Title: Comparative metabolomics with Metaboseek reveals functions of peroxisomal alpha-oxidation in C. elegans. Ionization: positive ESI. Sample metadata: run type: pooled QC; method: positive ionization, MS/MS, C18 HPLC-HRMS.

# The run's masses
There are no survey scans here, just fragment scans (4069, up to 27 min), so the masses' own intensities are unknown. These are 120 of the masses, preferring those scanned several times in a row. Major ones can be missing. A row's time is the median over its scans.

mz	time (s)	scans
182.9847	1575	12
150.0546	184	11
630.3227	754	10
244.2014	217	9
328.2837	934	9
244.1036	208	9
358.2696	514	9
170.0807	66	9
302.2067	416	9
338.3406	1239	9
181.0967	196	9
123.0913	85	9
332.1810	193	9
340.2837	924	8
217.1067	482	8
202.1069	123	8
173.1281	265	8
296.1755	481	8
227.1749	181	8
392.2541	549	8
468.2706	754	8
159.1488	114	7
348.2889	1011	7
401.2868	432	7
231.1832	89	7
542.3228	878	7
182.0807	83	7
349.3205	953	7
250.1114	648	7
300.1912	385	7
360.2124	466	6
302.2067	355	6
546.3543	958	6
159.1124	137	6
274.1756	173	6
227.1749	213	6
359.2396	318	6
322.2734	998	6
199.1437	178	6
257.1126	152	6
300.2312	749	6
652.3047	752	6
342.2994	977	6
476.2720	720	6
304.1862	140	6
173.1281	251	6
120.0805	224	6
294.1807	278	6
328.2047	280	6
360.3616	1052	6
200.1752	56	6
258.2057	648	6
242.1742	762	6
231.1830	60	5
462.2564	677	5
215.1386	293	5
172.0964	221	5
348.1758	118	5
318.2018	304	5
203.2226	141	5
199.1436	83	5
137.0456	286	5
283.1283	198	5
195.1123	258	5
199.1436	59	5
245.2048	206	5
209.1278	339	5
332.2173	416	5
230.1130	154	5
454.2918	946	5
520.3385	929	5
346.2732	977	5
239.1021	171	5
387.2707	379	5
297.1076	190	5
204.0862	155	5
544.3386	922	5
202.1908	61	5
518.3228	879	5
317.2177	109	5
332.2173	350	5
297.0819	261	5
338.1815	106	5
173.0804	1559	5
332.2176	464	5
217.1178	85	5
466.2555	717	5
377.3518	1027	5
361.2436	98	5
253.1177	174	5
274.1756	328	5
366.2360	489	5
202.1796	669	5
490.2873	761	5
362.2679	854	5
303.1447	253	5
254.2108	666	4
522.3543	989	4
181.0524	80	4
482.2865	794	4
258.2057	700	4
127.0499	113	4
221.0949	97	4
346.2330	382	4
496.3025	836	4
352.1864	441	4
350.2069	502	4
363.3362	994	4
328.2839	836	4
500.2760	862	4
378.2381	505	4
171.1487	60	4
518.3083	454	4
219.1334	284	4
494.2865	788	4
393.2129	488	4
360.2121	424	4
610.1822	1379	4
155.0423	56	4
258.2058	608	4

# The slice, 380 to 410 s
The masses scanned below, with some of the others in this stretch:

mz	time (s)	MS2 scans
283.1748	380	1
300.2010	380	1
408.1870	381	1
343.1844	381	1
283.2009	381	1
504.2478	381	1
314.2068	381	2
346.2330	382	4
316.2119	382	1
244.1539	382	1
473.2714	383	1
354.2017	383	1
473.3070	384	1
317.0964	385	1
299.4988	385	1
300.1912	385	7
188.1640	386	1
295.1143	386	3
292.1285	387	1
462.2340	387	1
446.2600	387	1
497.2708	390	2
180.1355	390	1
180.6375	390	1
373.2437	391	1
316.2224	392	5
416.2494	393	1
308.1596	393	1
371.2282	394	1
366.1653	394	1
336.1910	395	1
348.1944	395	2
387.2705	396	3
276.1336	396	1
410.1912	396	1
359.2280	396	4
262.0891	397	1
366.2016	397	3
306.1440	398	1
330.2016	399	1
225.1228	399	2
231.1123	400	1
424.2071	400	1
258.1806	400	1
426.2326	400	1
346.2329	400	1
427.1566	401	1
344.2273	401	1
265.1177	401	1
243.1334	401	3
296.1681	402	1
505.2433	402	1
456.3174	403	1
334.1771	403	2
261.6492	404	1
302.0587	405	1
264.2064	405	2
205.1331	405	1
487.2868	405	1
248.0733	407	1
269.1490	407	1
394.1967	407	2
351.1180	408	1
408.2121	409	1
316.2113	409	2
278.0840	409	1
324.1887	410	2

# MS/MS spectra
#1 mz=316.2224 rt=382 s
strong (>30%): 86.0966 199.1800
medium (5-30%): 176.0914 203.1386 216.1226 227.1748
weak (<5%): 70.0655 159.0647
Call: Ion C15H30N3O4+, likely [M+H]+ of C15H29N3O4; structure open. (p = 0.98). Class: Polypeptides.
Peak formulas, by exact mass:
- 227.1748: C12H23N2O2+ loss of C3H7NO2
- 216.1226: C10H18NO4+ loss of C5H12N2
- 203.1386: C9H19N2O3+ loss of C6H11NO
- 199.1800: C11H23N2O+ loss of C4H7NO3
- 176.0914: C7H14NO4+ loss of C8H16N2
- 159.0647: C7H11O4+ loss of C8H19N3
- 86.0966: C5H12N+
Possible structures for C15H29N3O4 [M+H]+ (probability):
- Ile-Ile-Ala, CCC(C)C(N)C(=O)NC(C(=O)NC(C)C(=O)O)C(C)CC (0.09)
- Leu-Leu-Ala, CC(C)CC(N)C(=O)NC(CC(C)C)C(=O)NC(C)C(=O)O (0.06)
- Ile-Leu-Ala, CCC(C)C(N)C(=O)NC(CC(C)C)C(=O)NC(C)C(=O)O (0.06)
- Leu-Ile-Ala, CCC(C)C(NC(=O)C(N)CC(C)C)C(=O)NC(C)C(=O)O (0.05)
- other (0.74)

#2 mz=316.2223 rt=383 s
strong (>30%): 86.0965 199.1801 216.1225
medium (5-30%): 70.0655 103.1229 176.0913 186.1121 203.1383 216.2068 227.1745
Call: Ion C15H30N3O4+, likely [M+H]+ of C15H29N3O4; structure open. (p = 0.91).
Peak formulas, by exact mass:
- 227.1745: C12H23N2O2+ loss of C3H7NO2
- 216.2068: C11H26N3O+ loss of C4H4O3
- 216.1225: C10H18NO4+ loss of C5H12N2
- 203.1383: C9H19N2O3+ loss of C6H11NO
- 199.1801: C11H23N2O+ loss of C4H7NO3
- 186.1121: C9H16NO3+ loss of C6H14N2O
- 176.0913: C7H14NO4+ loss of C8H16N2
- 103.1229: C5H15N2+
- 86.0965: C5H12N+
- 70.0655: C4H8N+
Possible structures for C15H29N3O4 [M+H]+ (probability):
- Ile-Ile-Ala, CCC(C)C(N)C(=O)NC(C(=O)NC(C)C(=O)O)C(C)CC (0.08)
- Leu-Leu-Ala, CC(C)CC(N)C(=O)NC(CC(C)C)C(=O)NC(C)C(=O)O (0.06)
- Ile-Leu-Ala, CCC(C)C(N)C(=O)NC(CC(C)C)C(=O)NC(C)C(=O)O (0.06)
- Leu-Ile-Ala, CCC(C)C(NC(=O)C(N)CC(C)C)C(=O)NC(C)C(=O)O (0.05)
- other (0.75)

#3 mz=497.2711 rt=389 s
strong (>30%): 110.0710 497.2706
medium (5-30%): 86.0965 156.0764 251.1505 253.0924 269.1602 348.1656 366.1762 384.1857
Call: Ion C22H37N6O7+, likely [M+H]+ of C22H36N6O7; structure open. (p = 0.98). Class: Polypeptides.
Peak formulas, by exact mass:
- 497.2706: precursor
- 366.1762: C16H24N5O5+ loss of C6H13NO2
- 348.1656: C16H22N5O4+ loss of C6H15NO3
- 269.1602: C12H21N4O3+
- 253.0924: C10H13N4O4+
- 251.1505: C12H19N4O2+
- 156.0764: C6H10N3O2+
- 110.0710: C5H8N3+
- 86.0965: C5H12N+

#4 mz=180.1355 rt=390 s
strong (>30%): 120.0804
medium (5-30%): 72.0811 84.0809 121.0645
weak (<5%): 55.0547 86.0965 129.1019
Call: By mass alone: 120.0804 C8H10N+, 84.0809 C5H10N+, 72.0811 C4H10N+. Often a marker: 120.0804 (phenylalanine immonium), 84.0809 (lysine or pipecolate immonium); isomers are possible. No confident formula. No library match.

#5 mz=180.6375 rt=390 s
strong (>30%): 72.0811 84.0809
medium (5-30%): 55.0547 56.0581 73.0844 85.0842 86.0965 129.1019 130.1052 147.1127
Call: No confident formula. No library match.

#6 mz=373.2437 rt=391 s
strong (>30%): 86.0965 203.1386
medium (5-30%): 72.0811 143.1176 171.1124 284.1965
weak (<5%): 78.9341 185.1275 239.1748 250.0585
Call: Ion C17H33N4O5+, likely [M+H]+ of C17H32N4O5; structure open. (p = 0.97).
Peak formulas, by exact mass:
- 284.1965: C14H26N3O3+ loss of C3H7NO2
- 203.1386: C9H19N2O3+ loss of C8H14N2O2
- 185.1275: C9H17N2O2+ loss of C8H16N2O3
- 171.1124: C8H15N2O2+
- 143.1176: C7H15N2O+
- 86.0965: C5H12N+
- 72.0811: C4H10N+
Possible structures for C17H32N4O5 [M+H]+ (probability):
- CCC(C)C(NC(=O)CN)C(=O)NC(CC(C)C)C(=O)NC(C)C(=O)O (0.07)
- CCC(C)C(NC(=O)C(C)NC(=O)C(NC(=O)CN)C(C)CC)C(=O)O (in silico) (0.05)
- other (0.88)

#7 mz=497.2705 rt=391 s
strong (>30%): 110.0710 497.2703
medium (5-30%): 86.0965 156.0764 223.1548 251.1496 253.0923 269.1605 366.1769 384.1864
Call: Ion C22H37N6O7+, likely [M+H]+ of C22H36N6O7; structure open. (p = 0.98). Class: Polypeptides.
Peak formulas, by exact mass:
- 497.2703: precursor
- 384.1864: C16H26N5O6+ loss of C6H11NO
- 366.1769: C16H24N5O5+ loss of C6H13NO2
- 269.1605: C12H21N4O3+
- 253.0923: C10H13N4O4+
- 251.1496: C12H19N4O2+
- 223.1548: C11H19N4O+
- 156.0764: C6H10N3O2+
- 110.0710: C5H8N3+
- 86.0965: C5H12N+

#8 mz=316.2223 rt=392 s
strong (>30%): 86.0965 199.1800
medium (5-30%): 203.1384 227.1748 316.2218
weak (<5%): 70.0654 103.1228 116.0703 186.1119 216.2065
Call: Ion C15H30N3O4+, likely [M+H]+ of C15H29N3O4; structure open. (p = 0.99). Class: Polypeptides.
Peak formulas, by exact mass:
- 316.2218: precursor
- 227.1748: C12H23N2O2+ loss of C3H7NO2
- 203.1384: C9H19N2O3+ loss of C6H11NO
- 199.1800: C11H23N2O+ loss of C4H7NO3
- 86.0965: C5H12N+
Possible structures for C15H29N3O4 [M+H]+ (probability):
- Ile-Ile-Ala, CCC(C)C(N)C(=O)NC(C(=O)NC(C)C(=O)O)C(C)CC (0.09)
- Leu-Leu-Ala, CC(C)CC(N)C(=O)NC(CC(C)C)C(=O)NC(C)C(=O)O (0.06)
- Ile-Leu-Ala, CCC(C)C(N)C(=O)NC(CC(C)C)C(=O)NC(C)C(=O)O (0.06)
- Leu-Ile-Ala, CCC(C)C(NC(=O)C(N)CC(C)C)C(=O)NC(C)C(=O)O (0.05)
- other (0.74)

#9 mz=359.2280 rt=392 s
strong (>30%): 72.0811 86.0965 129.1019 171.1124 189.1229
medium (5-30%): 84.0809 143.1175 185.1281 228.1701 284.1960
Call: Ion C16H31N4O5+, likely [M+H]+ of C16H30N4O5; structure open. (p = 0.91).
Peak formulas, by exact mass:
- 284.1960: C14H26N3O3+ loss of C2H5NO2
- 228.1701: C11H22N3O2+ loss of C5H9NO3
- 189.1229: C8H17N2O3+ loss of C8H14N2O2
- 185.1281: C9H17N2O2+ loss of C7H14N2O3
- 171.1124: C8H15N2O2+ loss of C8H16N2O3
- 143.1175: C7H15N2O+
- 129.1019: C6H13N2O+
- 86.0965: C5H12N+
- 84.0809: C5H10N+
- 72.0811: C4H10N+

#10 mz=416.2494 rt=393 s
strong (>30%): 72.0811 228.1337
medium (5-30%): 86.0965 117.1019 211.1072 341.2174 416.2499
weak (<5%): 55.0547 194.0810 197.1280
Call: Ion formula probably C18H34N5O6+. (p = 0.82).
Peak formulas, by exact mass:
- 416.2499: precursor
- 341.2174: C16H29N4O4+ loss of C2H5NO2
- 228.1337: C10H18N3O3+ loss of C8H16N2O3
- 211.1072: C10H15N2O3+
- 194.0810: C10H12NO3+
- 117.1019: C5H13N2O+
- 86.0965: C5H12N+
- 72.0811: C4H10N+
- 55.0547: C4H7+
Possible structures for C18H33N5O6 [M+H]+ (probability):
- CCC(C)C(NC(=O)CNC(=O)C(NC(=O)C(N)CCC(N)=O)C(C)C)C(=O)O (0.13)
- CC(C)CC(NC(=O)CNC(=O)C(C)NC(=O)CNC(=O)C(N)C(C)C)C(=O)O (in silico) (0.03)
- other (0.84)

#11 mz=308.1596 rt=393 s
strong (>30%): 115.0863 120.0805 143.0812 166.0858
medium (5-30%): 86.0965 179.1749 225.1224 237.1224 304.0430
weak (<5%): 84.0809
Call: Ion C15H22N3O4+, likely [M+H]+ of C15H21N3O4; structure open. (p = 0.96).
Peak formulas, by exact mass:
- 237.1224: C12H17N2O3+ loss of C3H5NO
- 225.1224: C11H17N2O3+ loss of C4H5NO
- 166.0858: C9H12NO2+ loss of C6H10N2O2
- 143.0812: C6H11N2O2+ loss of C9H11NO2
- 120.0805: C8H10N+ loss of C7H12N2O4
- 115.0863: C5H11N2O+ loss of C10H11NO3
- 86.0965: C5H12N+
- 84.0809: C5H10N+

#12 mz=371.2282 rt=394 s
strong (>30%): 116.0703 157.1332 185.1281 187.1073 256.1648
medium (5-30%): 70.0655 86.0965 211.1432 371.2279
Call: Ion C17H31N4O5+, likely [M+H]+ of C17H30N4O5; structure open. (p = 0.98). Class: Polypeptides.
Peak formulas, by exact mass:
- 371.2279: precursor
- 256.1648: C12H22N3O3+ loss of C5H9NO2
- 211.1432: C11H19N2O2+ loss of C6H12N2O3
- 187.1073: C8H15N2O3+ loss of C9H16N2O2
- 185.1281: C9H17N2O2+ loss of C8H14N2O3
- 157.1332: C8H17N2O+
- 116.0703: C5H10NO2+
- 86.0965: C5H12N+
- 70.0655: C4H8N+
Possible structures for C17H30N4O5 [M+H]+ (probability):
- Ala-Leu-Ala-Pro, CC(C)CC(NC(=O)C(C)N)C(=O)NC(C)C(=O)N1CCCC1C(=O)O (0.15)
- other (0.85)

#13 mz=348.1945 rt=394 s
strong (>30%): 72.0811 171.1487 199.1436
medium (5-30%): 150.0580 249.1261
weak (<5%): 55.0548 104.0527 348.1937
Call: Tentatively Val-Val-Met, CSCCC(NC(=O)C(NC(=O)C(N)C(C)C)C(C)C)C(=O)O or a related isomer (C15H29N3O4S, [M+H]+). (p = 0.54).
Peak formulas, by exact mass:
- 348.1937: precursor
- 249.1261: C10H21N2O3S+ loss of C5H9NO
- 199.1436: C10H19N2O2+ loss of C5H11NO2S
- 171.1487: C9H19N2O+ loss of C6H11NO3S
- 150.0580: C5H12NO2S+ loss of C10H18N2O2
- 72.0811: C4H10N+

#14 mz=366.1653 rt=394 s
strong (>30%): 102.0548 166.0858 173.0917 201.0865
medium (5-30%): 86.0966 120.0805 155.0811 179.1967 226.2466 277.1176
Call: Tentatively Glu-Ala-Phe, CC(NC(=O)C(N)CCC(=O)O)C(=O)NC(Cc1ccccc1)C(=O)O or a related isomer (C17H23N3O6, [M+H]+). (p = 0.52).
Peak formulas, by exact mass:
- 277.1176: C14H17N2O4+ loss of C3H7NO2
- 201.0865: C8H13N2O4+ loss of C9H11NO2
- 173.0917: C7H13N2O3+ loss of C10H11NO3
- 166.0858: C9H12NO2+
- 155.0811: C7H11N2O2+
- 120.0805: C8H10N+
- 102.0548: C4H8NO2+
- 86.0966: C5H12N+
Possible structures for C17H23N3O6 [M+H]+ (probability):
- Glu-Ala-Phe, CC(NC(=O)C(N)CCC(=O)O)C(=O)NC(Cc1ccccc1)C(=O)O (0.42)
- other (0.58)

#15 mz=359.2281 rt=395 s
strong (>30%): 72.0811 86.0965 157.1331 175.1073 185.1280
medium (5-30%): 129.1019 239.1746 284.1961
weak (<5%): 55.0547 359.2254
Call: Ion C16H31N4O5+, likely [M+H]+ of C16H30N4O5; structure open. (p = 0.96). Class: Polypeptides.
Peak formulas, by exact mass:
- 359.2254: precursor
- 284.1961: C14H26N3O3+ loss of C2H5NO2
- 239.1746: C13H23N2O2+ loss of C3H8N2O3
- 185.1280: C9H17N2O2+ loss of C7H14N2O3
- 175.1073: C7H15N2O3+ loss of C9H16N2O2
- 157.1331: C8H17N2O+
- 129.1019: C6H13N2O+
- 86.0965: C5H12N+
- 72.0811: C4H10N+
Possible structures for C16H30N4O5 [M+H]+ (probability):
- CCC(C)C(NC(=O)C(C)N)C(=O)NCC(=O)NC(C(=O)O)C(C)C (in silico) (0.14)
- CC(C)CC(N)C(=O)NC(C)C(=O)NCC(=O)NC(C(=O)O)C(C)C (0.05)
- other (0.81)

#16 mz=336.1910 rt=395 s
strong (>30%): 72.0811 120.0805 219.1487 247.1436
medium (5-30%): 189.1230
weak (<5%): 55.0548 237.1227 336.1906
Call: Ion C17H26N3O4+, likely [M+H]+ of C17H25N3O4; structure open. (p = 0.98).
Peak formulas, by exact mass:
- 336.1906: precursor
- 247.1436: C14H19N2O2+ loss of C3H7NO2
- 219.1487: C13H19N2O+ loss of C4H7NO3
- 189.1230: C8H17N2O3+ loss of C9H9NO
- 120.0805: C8H10N+
- 72.0811: C4H10N+
Possible structures for C17H25N3O4 [M+H]+ (probability):
- Phe-Val-Ala, CC(NC(=O)C(NC(=O)C(N)Cc1ccccc1)C(C)C)C(=O)O (0.45)
- Phe-Ala-Val, CC(NC(=O)C(N)Cc1ccccc1)C(=O)NC(C(=O)O)C(C)C (0.08)
- other (0.47)

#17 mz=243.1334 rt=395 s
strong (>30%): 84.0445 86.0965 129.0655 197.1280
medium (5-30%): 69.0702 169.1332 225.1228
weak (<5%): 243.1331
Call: Ion C11H19N2O4+, likely [M+H]+ of C11H18N2O4; structure open. (p = 0.84). Class: Carboxylic acids and derivatives.
Peak formulas, by exact mass:
- 243.1331: precursor
- 225.1228: C11H17N2O3+ loss of H2O
- 197.1280: C10H17N2O2+ loss of CH2O2
- 169.1332: C9H17N2O+ loss of C2H2O3
- 129.0655: C5H9N2O2+ loss of C6H10O2
- 86.0965: C5H12N+ loss of C6H7NO4
- 84.0445: C4H6NO+ loss of C7H13NO3
- 69.0702: C5H9+ loss of C6H10N2O4
Possible structures for C11H18N2O4 [M+H]+ (probability):
- 3-(5-butan-2-yl-3,6-dioxopiperazin-2-yl)propanoic acid, CCC(C)C1NC(=O)C(CCC(=O)O)NC1=O (0.04)
- PyroglutamylIsoleucine, CCC(C)C(NC(=O)C1CCC(=O)N1)C(=O)O (0.04)
- Pyroglutamylleucine, CC(C)CC(NC(=O)C1CCC(=O)N1)C(=O)O (0.04)
- other (0.88)

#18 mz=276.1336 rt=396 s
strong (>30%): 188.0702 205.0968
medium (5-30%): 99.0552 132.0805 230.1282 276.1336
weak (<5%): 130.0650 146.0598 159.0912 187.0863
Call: [M+H]+ of C14H17N3O3; probably Alanyl-tryptophan, CC(N)C(=O)NC(Cc1c[nH]c2ccccc12)C(=O)O or a near isomer. (p = 0.74). Class: Carboxylic acids and derivatives.
Peak formulas, by exact mass:
- 276.1336: precursor
- 230.1282: C13H16N3O+ loss of CH2O2
- 205.0968: C11H13N2O2+ loss of C3H5NO
- 188.0702: C11H10NO2+ loss of C3H8N2O
- 187.0863: C11H11N2O+ loss of C3H7NO2
- 146.0598: C9H8NO+ loss of C5H10N2O2
- 132.0805: C9H10N+ loss of C5H8N2O3
- 99.0552: C4H7N2O+ loss of C10H11NO2

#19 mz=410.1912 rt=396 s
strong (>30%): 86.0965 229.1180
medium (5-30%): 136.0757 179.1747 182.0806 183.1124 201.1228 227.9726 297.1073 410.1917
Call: Ion C19H28N3O7+, likely [M+H]+ of C19H27N3O7; structure open. (p = 0.94). Class: Polypeptides.
Peak formulas, by exact mass:
- 410.1917: precursor
- 297.1073: C13H17N2O6+ loss of C6H11NO
- 229.1180: C10H17N2O4+ loss of C9H11NO3
- 201.1228: C9H17N2O3+
- 183.1124: C9H15N2O2+
- 182.0806: C9H12NO3+
- 136.0757: C8H10NO+
- 86.0965: C5H12N+
Possible structures for C19H27N3O7 [M+H]+ (probability):
- Leu-Asp-Tyr, CC(C)CC(N)C(=O)NC(CC(=O)O)C(=O)NC(Cc1ccc(O)cc1)C(=O)O (0.24)
- Ile-Asp-Tyr, CCC(C)C(N)C(=O)NC(CC(=O)O)C(=O)NC(Cc1ccc(O)cc1)C(=O)O (0.13)
- other (0.63)

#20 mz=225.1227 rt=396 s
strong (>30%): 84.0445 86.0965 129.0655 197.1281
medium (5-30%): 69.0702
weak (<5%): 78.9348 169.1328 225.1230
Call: Elutes with scan 17, and together they fit one molecule, C11H18N2O4, as [M+H]+ there and [M+H-H2O]+ here. The ion is then C11H17N2O3+.
Peak formulas, by exact mass:
- 225.1230: precursor
- 197.1281: C10H17N2O2+ loss of CO
- 129.0655: C5H9N2O2+ loss of C6H8O
- 86.0965: C5H12N+ loss of C6H5NO3
- 84.0445: C4H6NO+ loss of C7H11NO2
- 69.0702: C5H9+ loss of C6H8N2O3

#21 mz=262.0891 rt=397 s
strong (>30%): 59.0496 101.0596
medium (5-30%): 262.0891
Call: The ion is C14H16NO2S+. (p = 0.94).
Peak formulas, by exact mass:
- 262.0891: precursor
- 101.0596: C5H9O2+ loss of C9H7NS
- 59.0496: C3H7O+

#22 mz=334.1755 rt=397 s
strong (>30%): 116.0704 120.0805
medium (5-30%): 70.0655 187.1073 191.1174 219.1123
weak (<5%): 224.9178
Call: Tentatively Phe-Ala-Pro, CC(NC(=O)C(N)Cc1ccccc1)C(=O)N1CCCC1C(=O)O or a related isomer (C17H23N3O4, [M+H]+). (p = 0.66). Class: Polypeptides.
Peak formulas, by exact mass:
- 219.1123: C12H15N2O2+ loss of C5H9NO2
- 191.1174: C11H15N2O+ loss of C6H9NO3
- 187.1073: C8H15N2O3+ loss of C9H9NO
- 120.0805: C8H10N+
- 116.0704: C5H10NO2+
- 70.0655: C4H8N+

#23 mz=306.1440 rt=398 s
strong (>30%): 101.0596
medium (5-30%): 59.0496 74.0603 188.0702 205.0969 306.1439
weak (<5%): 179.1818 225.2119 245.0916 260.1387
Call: Ion C15H20N3O4+, likely [M+H]+ of C15H19N3O4; structure open. (p = 0.83). Class: Carboxylic acids and derivatives.
Peak formulas, by exact mass:
- 306.1439: precursor
- 205.0969: C11H13N2O2+ loss of C4H7NO2
- 188.0702: C11H10NO2+ loss of C4H10N2O2
- 101.0596: C5H9O2+
- 74.0603: C3H8NO+
- 59.0496: C3H7O+

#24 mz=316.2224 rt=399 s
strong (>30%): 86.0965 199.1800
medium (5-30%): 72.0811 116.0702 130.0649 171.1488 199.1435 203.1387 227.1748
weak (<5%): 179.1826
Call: Ion C15H30N3O4+, likely [M+H]+ of C15H29N3O4; structure open. (p = 0.95).
Peak formulas, by exact mass:
- 227.1748: C12H23N2O2+ loss of C3H7NO2
- 203.1387: C9H19N2O3+ loss of C6H11NO
- 199.1800: C11H23N2O+ loss of C4H7NO3
- 199.1435: C10H19N2O2+ loss of C5H11NO2
- 171.1488: C9H19N2O+ loss of C6H11NO3
- 130.0649: C9H8N+
- 116.0702: C5H10NO2+
- 86.0965: C5H12N+
- 72.0811: C4H10N+

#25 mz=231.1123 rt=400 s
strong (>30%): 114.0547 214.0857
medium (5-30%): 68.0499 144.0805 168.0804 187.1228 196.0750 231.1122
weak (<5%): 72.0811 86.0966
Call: Ion C13H15N2O2+, likely [M+H]+ of C13H14N2O2; structure open. (p = 0.93).
Peak formulas, by exact mass:
- 231.1122: precursor
- 214.0857: C13H12NO2+ loss of NH3
- 196.0750: C13H10NO+ loss of H2O + NH3
- 187.1228: C12H15N2+ loss of CO2
- 168.0804: C12H10N+ loss of CH5NO2
- 144.0805: C10H10N+ loss of C3H5NO2
- 114.0547: C5H8NO2+ loss of C8H7N
- 72.0811: C4H10N+ loss of C9H5NO2
- 68.0499: C4H6N+ loss of C9H9NO2

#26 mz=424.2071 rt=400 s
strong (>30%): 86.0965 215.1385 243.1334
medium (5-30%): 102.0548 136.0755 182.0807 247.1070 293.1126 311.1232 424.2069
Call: Tentatively Ile-Glu-Tyr, CCC(C)C(N)C(=O)NC(CCC(=O)O)C(=O)NC(Cc1ccc(O)cc1)C(=O)O or a related isomer (C20H29N3O7, [M+H]+). (p = 0.52). Class: Polypeptides.
Peak formulas, by exact mass:
- 424.2069: precursor
- 311.1232: C14H19N2O6+ loss of C6H11NO
- 293.1126: C14H17N2O5+ loss of C6H13NO2
- 247.1070: C13H15N2O3+ loss of C7H15NO4
- 243.1334: C11H19N2O4+ loss of C9H11NO3
- 215.1385: C10H19N2O3+
- 182.0807: C9H12NO3+
- 136.0755: C8H10NO+
- 102.0548: C4H8NO2+
- 86.0965: C5H12N+

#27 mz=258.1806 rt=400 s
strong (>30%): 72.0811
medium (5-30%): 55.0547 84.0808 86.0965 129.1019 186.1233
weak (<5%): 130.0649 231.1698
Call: Formula candidates: C12H24N3O3+, score 0.84. Top candidate: [M+H]+ of C12H23N3O3. Assuming C12H24N3O3+: fragments: 186.1233 C8H16N3O2+, 129.1019 C6H13N2O+, 86.0965 C5H12N+, 84.0808 C5H10N+, 72.0811 C4H10N+, 55.0547 C4H7+. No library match.

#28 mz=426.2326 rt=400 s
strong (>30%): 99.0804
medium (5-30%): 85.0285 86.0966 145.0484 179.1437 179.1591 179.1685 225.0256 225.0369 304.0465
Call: Tentatively ascr#4, CC(=O)CCC(C)OC1OC(C)C(O)CC1OC1OC(CO)C(O)C(O)C1O or a related isomer (C18H32O10, [M+NH4]+). (p = 0.66).
Peak formulas, by exact mass:
- 179.1437: C12H19O+
- 145.0484: C6H9O4+
- 99.0804: C6H11O+
- 85.0285: C4H5O2+

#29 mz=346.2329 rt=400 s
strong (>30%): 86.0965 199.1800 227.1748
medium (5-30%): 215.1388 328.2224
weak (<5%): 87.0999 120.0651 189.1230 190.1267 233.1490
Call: Tentatively Leu-Leu-Thr, CC(C)CC(N)C(=O)NC(CC(C)C)C(=O)NC(C(=O)O)C(C)O or a related isomer (C16H31N3O5, [M+H]+). (p = 0.50). Class: Polypeptides.
Peak formulas, by exact mass:
- 328.2224: C16H30N3O4+ loss of H2O
- 233.1490: C10H21N2O4+ loss of C6H11NO
- 227.1748: C12H23N2O2+ loss of C4H9NO3
- 215.1388: C10H19N2O3+ loss of C6H13NO2
- 199.1800: C11H23N2O+ loss of C5H9NO4
- 189.1230: C8H17N2O3+ loss of C8H15NO2
- 86.0965: C5H12N+

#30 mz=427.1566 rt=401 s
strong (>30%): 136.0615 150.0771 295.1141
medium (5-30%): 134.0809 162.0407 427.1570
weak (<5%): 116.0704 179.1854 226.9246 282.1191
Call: Ion C16H23N6O8+, likely [M+H]+ of C16H22N6O8; structure open. (p = 0.96). Class: Purine nucleosides.
Peak formulas, by exact mass:
- 427.1570: precursor
- 295.1141: C11H15N6O4+ loss of C5H8O4
- 162.0407: C6H4N5O+
- 150.0771: C6H8N5+
- 136.0615: C5H6N5+
- 134.0809: C5H12NO3+
- 116.0704: C5H10NO2+
Possible structures for C16H22N6O8 [M+H]+ (probability):
- COC(=O)C(NC(=O)Nc1ncnc2c1ncn2C1OC(CO)C(O)C1O)C(C)O (in silico) (0.15)
- CCC(O)C(NC(=O)Nc1ncnc2c1ncn2C1OC(CO)C(O)C1O)C(=O)O (0.06)
- CC(O)C(C(=O)O)N(C)C(=O)Nc1ncnc2c1ncn2C1OC(CO)C(O)C1O (in silico) (0.03)
- other (0.76)

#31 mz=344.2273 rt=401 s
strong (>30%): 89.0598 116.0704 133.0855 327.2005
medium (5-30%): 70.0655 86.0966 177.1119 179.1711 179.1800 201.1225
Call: The ion is C14H34NO8+. (p = 1.00). Class: Organooxygen compounds.
Peak formulas, by exact mass:
- 327.2005: C14H31O8+ loss of NH3
- 179.1800: C13H23+
- 177.1119: C8H17O4+
- 133.0855: C6H13O3+
- 89.0598: C4H9O2+

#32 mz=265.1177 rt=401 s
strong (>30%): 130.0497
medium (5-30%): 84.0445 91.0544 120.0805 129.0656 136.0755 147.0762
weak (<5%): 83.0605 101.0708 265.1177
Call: Level 2: Phenylacetylglutamine | C13H16N2O4 | [M+H]+ | c1ccccc1CC(=O)NC(CCC(N)=O)C(=O)O. (Organic acids and derivatives > Carboxylic acids and derivatives).
Peak formulas, by exact mass:
- 265.1177: precursor
- 147.0762: C5H11N2O3+ loss of C8H6O
- 136.0755: C8H10NO+ loss of C5H7NO3
- 130.0497: C5H8NO3+ loss of C8H9NO
- 129.0656: C5H9N2O2+ loss of C8H8O2
- 101.0708: C4H9N2O+ loss of C9H8O3
- 91.0544: C7H7+ benzyl/tropylium
- 84.0445: C4H6NO+ loss of C9H11NO3
- 83.0605: C4H7N2+ loss of C9H10O4

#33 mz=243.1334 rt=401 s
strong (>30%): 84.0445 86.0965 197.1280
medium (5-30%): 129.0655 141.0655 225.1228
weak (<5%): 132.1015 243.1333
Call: The ion is C11H19N2O4+. (p = 1.00). Class: Carboxylic acids and derivatives.
Peak formulas, by exact mass:
- 243.1333: precursor
- 225.1228: C11H17N2O3+ loss of H2O
- 197.1280: C10H17N2O2+ loss of CH2O2
- 141.0655: C6H9N2O2+ loss of C5H10O2
- 132.1015: C6H14NO2+ loss of C5H5NO2
- 129.0655: C5H9N2O2+ loss of C6H10O2
- 86.0965: C5H12N+ loss of C6H7NO4
- 84.0445: C4H6NO+ loss of C7H13NO3

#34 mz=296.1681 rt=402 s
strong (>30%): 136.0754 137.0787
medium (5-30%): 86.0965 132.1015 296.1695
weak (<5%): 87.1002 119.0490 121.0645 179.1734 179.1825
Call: By mass alone: 136.0754 C8H10NO+, 132.1015 C6H14NO2+, 86.0965 C5H12N+. Often a marker: 136.0754 (tyrosine immonium); isomers are possible. No confident formula. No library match.

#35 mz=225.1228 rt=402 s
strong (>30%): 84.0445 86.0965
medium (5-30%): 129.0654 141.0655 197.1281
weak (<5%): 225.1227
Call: Appears at about the same time as scan 17, and the two masses fit one molecule, C11H18N2O4, as [M+H]+ there and [M+H-H2O]+ here. So this ion is probably C11H17N2O3+.
Peak formulas, by exact mass:
- 225.1227: precursor
- 197.1281: C10H17N2O2+ loss of CO
- 141.0655: C6H9N2O2+ loss of C5H8O
- 129.0654: C5H9N2O2+ loss of C6H8O
- 86.0965: C5H12N+ loss of C6H5NO3
- 84.0445: C4H6NO+ loss of C7H11NO2

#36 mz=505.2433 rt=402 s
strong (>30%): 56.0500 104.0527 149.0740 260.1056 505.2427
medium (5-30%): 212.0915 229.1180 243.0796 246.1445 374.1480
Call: No confident formula. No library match.

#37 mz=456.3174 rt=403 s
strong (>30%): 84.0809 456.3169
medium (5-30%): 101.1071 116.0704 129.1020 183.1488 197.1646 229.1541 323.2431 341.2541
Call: Ion C22H42N5O5+, likely [M+H]+ of C22H41N5O5; structure open. (p = 0.94).
Peak formulas, by exact mass:
- 456.3169: precursor
- 341.2541: C17H33N4O3+ loss of C5H9NO2
- 323.2431: C17H31N4O2+ loss of C5H11NO3
- 229.1541: C11H21N2O3+
- 197.1646: C11H21N2O+
- 183.1488: C10H19N2O+
- 129.1020: C6H13N2O+
- 116.0704: C5H10NO2+
- 101.1071: C5H13N2+
- 84.0809: C5H10N+
Possible structures for C22H41N5O5 [M+H]+ (probability):
- CC(C)CC(NC(=O)C(NC(=O)C(N)CCCCN)C(C)C)C(=O)N1CCCC1C(=O)O (in silico) (0.07)
- CCC(C)C(NC(=O)C(NC(=O)C(N)CCCCN)C(C)C)C(=O)N1CCCC1C(=O)O (in silico) (0.06)
- other (0.87)

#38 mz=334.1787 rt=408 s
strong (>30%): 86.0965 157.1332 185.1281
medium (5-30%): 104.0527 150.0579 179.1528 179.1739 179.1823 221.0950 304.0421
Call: Ion C14H28N3O4S+, likely [M+H]+ of C14H27N3O4S; structure open. (p = 0.97). Class: Polypeptides.
Peak formulas, by exact mass:
- 221.0950: C8H17N2O3S+ loss of C6H11NO
- 185.1281: C9H17N2O2+ loss of C5H11NO2S
- 157.1332: C8H17N2O+ loss of C6H11NO3S
- 150.0579: C5H12NO2S+ loss of C9H16N2O2
- 104.0527: C4H10NS+
- 86.0965: C5H12N+
Possible structures for C14H27N3O4S [M+H]+ (probability):
- Ile-Ala-Met, CCC(C)C(N)C(=O)NC(C)C(=O)NC(CCSC)C(=O)O (0.50)
- other (0.50)

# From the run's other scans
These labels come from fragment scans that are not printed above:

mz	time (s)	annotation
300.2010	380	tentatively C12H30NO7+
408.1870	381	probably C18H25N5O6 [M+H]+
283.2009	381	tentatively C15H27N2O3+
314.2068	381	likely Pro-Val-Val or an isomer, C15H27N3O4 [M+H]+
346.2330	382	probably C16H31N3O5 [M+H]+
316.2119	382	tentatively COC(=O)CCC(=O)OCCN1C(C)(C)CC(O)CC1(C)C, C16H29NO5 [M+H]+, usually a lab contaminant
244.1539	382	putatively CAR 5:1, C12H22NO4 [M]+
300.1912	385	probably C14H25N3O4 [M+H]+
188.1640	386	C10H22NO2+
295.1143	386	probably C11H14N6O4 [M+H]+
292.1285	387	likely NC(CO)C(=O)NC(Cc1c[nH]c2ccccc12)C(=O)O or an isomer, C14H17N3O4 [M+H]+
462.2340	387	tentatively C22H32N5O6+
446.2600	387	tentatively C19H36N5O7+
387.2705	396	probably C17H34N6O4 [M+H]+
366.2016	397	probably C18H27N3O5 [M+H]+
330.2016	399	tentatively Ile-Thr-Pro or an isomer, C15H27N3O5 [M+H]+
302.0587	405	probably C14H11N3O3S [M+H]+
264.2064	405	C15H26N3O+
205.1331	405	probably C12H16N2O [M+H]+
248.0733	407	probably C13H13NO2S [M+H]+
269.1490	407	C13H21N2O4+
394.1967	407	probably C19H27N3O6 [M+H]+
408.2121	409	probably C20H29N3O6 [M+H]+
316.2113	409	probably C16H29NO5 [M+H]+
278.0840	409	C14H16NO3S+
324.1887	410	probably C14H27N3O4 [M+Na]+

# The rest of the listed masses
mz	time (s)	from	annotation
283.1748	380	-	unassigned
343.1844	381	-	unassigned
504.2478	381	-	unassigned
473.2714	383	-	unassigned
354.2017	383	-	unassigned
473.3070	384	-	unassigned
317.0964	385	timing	probably [M+Na]+ of the molecule that gives 295.1143 (C11H14N6O4)
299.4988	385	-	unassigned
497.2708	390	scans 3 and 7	probably C22H36N6O7 [M+H]+
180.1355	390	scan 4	unassigned
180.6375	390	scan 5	unassigned
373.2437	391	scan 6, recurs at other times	probably C17H32N4O5 [M+H]+ (perhaps background, or a peak's tail)
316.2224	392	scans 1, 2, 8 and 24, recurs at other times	probably C15H29N3O4 [M+H]+ (perhaps background, or a peak's tail)
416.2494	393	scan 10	tentatively C18H34N5O6+
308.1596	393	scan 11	probably C15H21N3O4 [M+H]+
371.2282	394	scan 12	probably C17H30N4O5 [M+H]+
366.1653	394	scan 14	tentatively Glu-Ala-Phe or an isomer, C17H23N3O6 [M+H]+
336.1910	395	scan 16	probably C17H25N3O4 [M+H]+
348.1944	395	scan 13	tentatively Val-Val-Met or an isomer, C15H29N3O4S [M+H]+
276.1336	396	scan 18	likely Alanyl-tryptophan or an isomer, C14H17N3O3 [M+H]+
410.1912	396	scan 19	probably C19H27N3O7 [M+H]+
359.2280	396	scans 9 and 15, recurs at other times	probably C16H30N4O5 [M+H]+ (perhaps background, or a peak's tail)
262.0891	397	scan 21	C14H16NO2S+
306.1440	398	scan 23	probably C15H19N3O4 [M+H]+
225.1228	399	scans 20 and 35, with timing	probably [M+H-H2O]+ of the molecule that gives 243.1334 (C11H18N2O4)
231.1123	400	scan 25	probably C13H14N2O2 [M+H]+
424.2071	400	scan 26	tentatively Ile-Glu-Tyr or an isomer, C20H29N3O7 [M+H]+
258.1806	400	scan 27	unassigned
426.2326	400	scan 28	tentatively ascr#4 or an isomer, C18H32O10 [M+NH4]+
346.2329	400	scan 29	tentatively Leu-Leu-Thr or an isomer, C16H31N3O5 [M+H]+
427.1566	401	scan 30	probably C16H22N6O8 [M+H]+
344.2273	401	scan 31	C14H34NO8+
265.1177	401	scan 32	putatively Phenylacetylglutamine, C13H16N2O4 [M+H]+
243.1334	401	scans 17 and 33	probably C11H18N2O4 [M+H]+
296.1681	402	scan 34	unassigned
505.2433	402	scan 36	unassigned
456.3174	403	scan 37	probably C22H41N5O5 [M+H]+
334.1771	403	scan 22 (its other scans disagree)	tentatively Phe-Ala-Pro or an isomer, C17H23N3O4 [M+H]+
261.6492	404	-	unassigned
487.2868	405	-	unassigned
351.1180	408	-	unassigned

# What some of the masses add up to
- At 386 s, 2 masses probably come from one molecule, C11H14N6O4: 295.1143 [M+H]+ and 317.0964 [M+Na]+.
- At 401 s, 2 masses probably come from one molecule, C11H18N2O4: 243.1334 [M+H]+ and 225.1228 [M+H-H2O]+.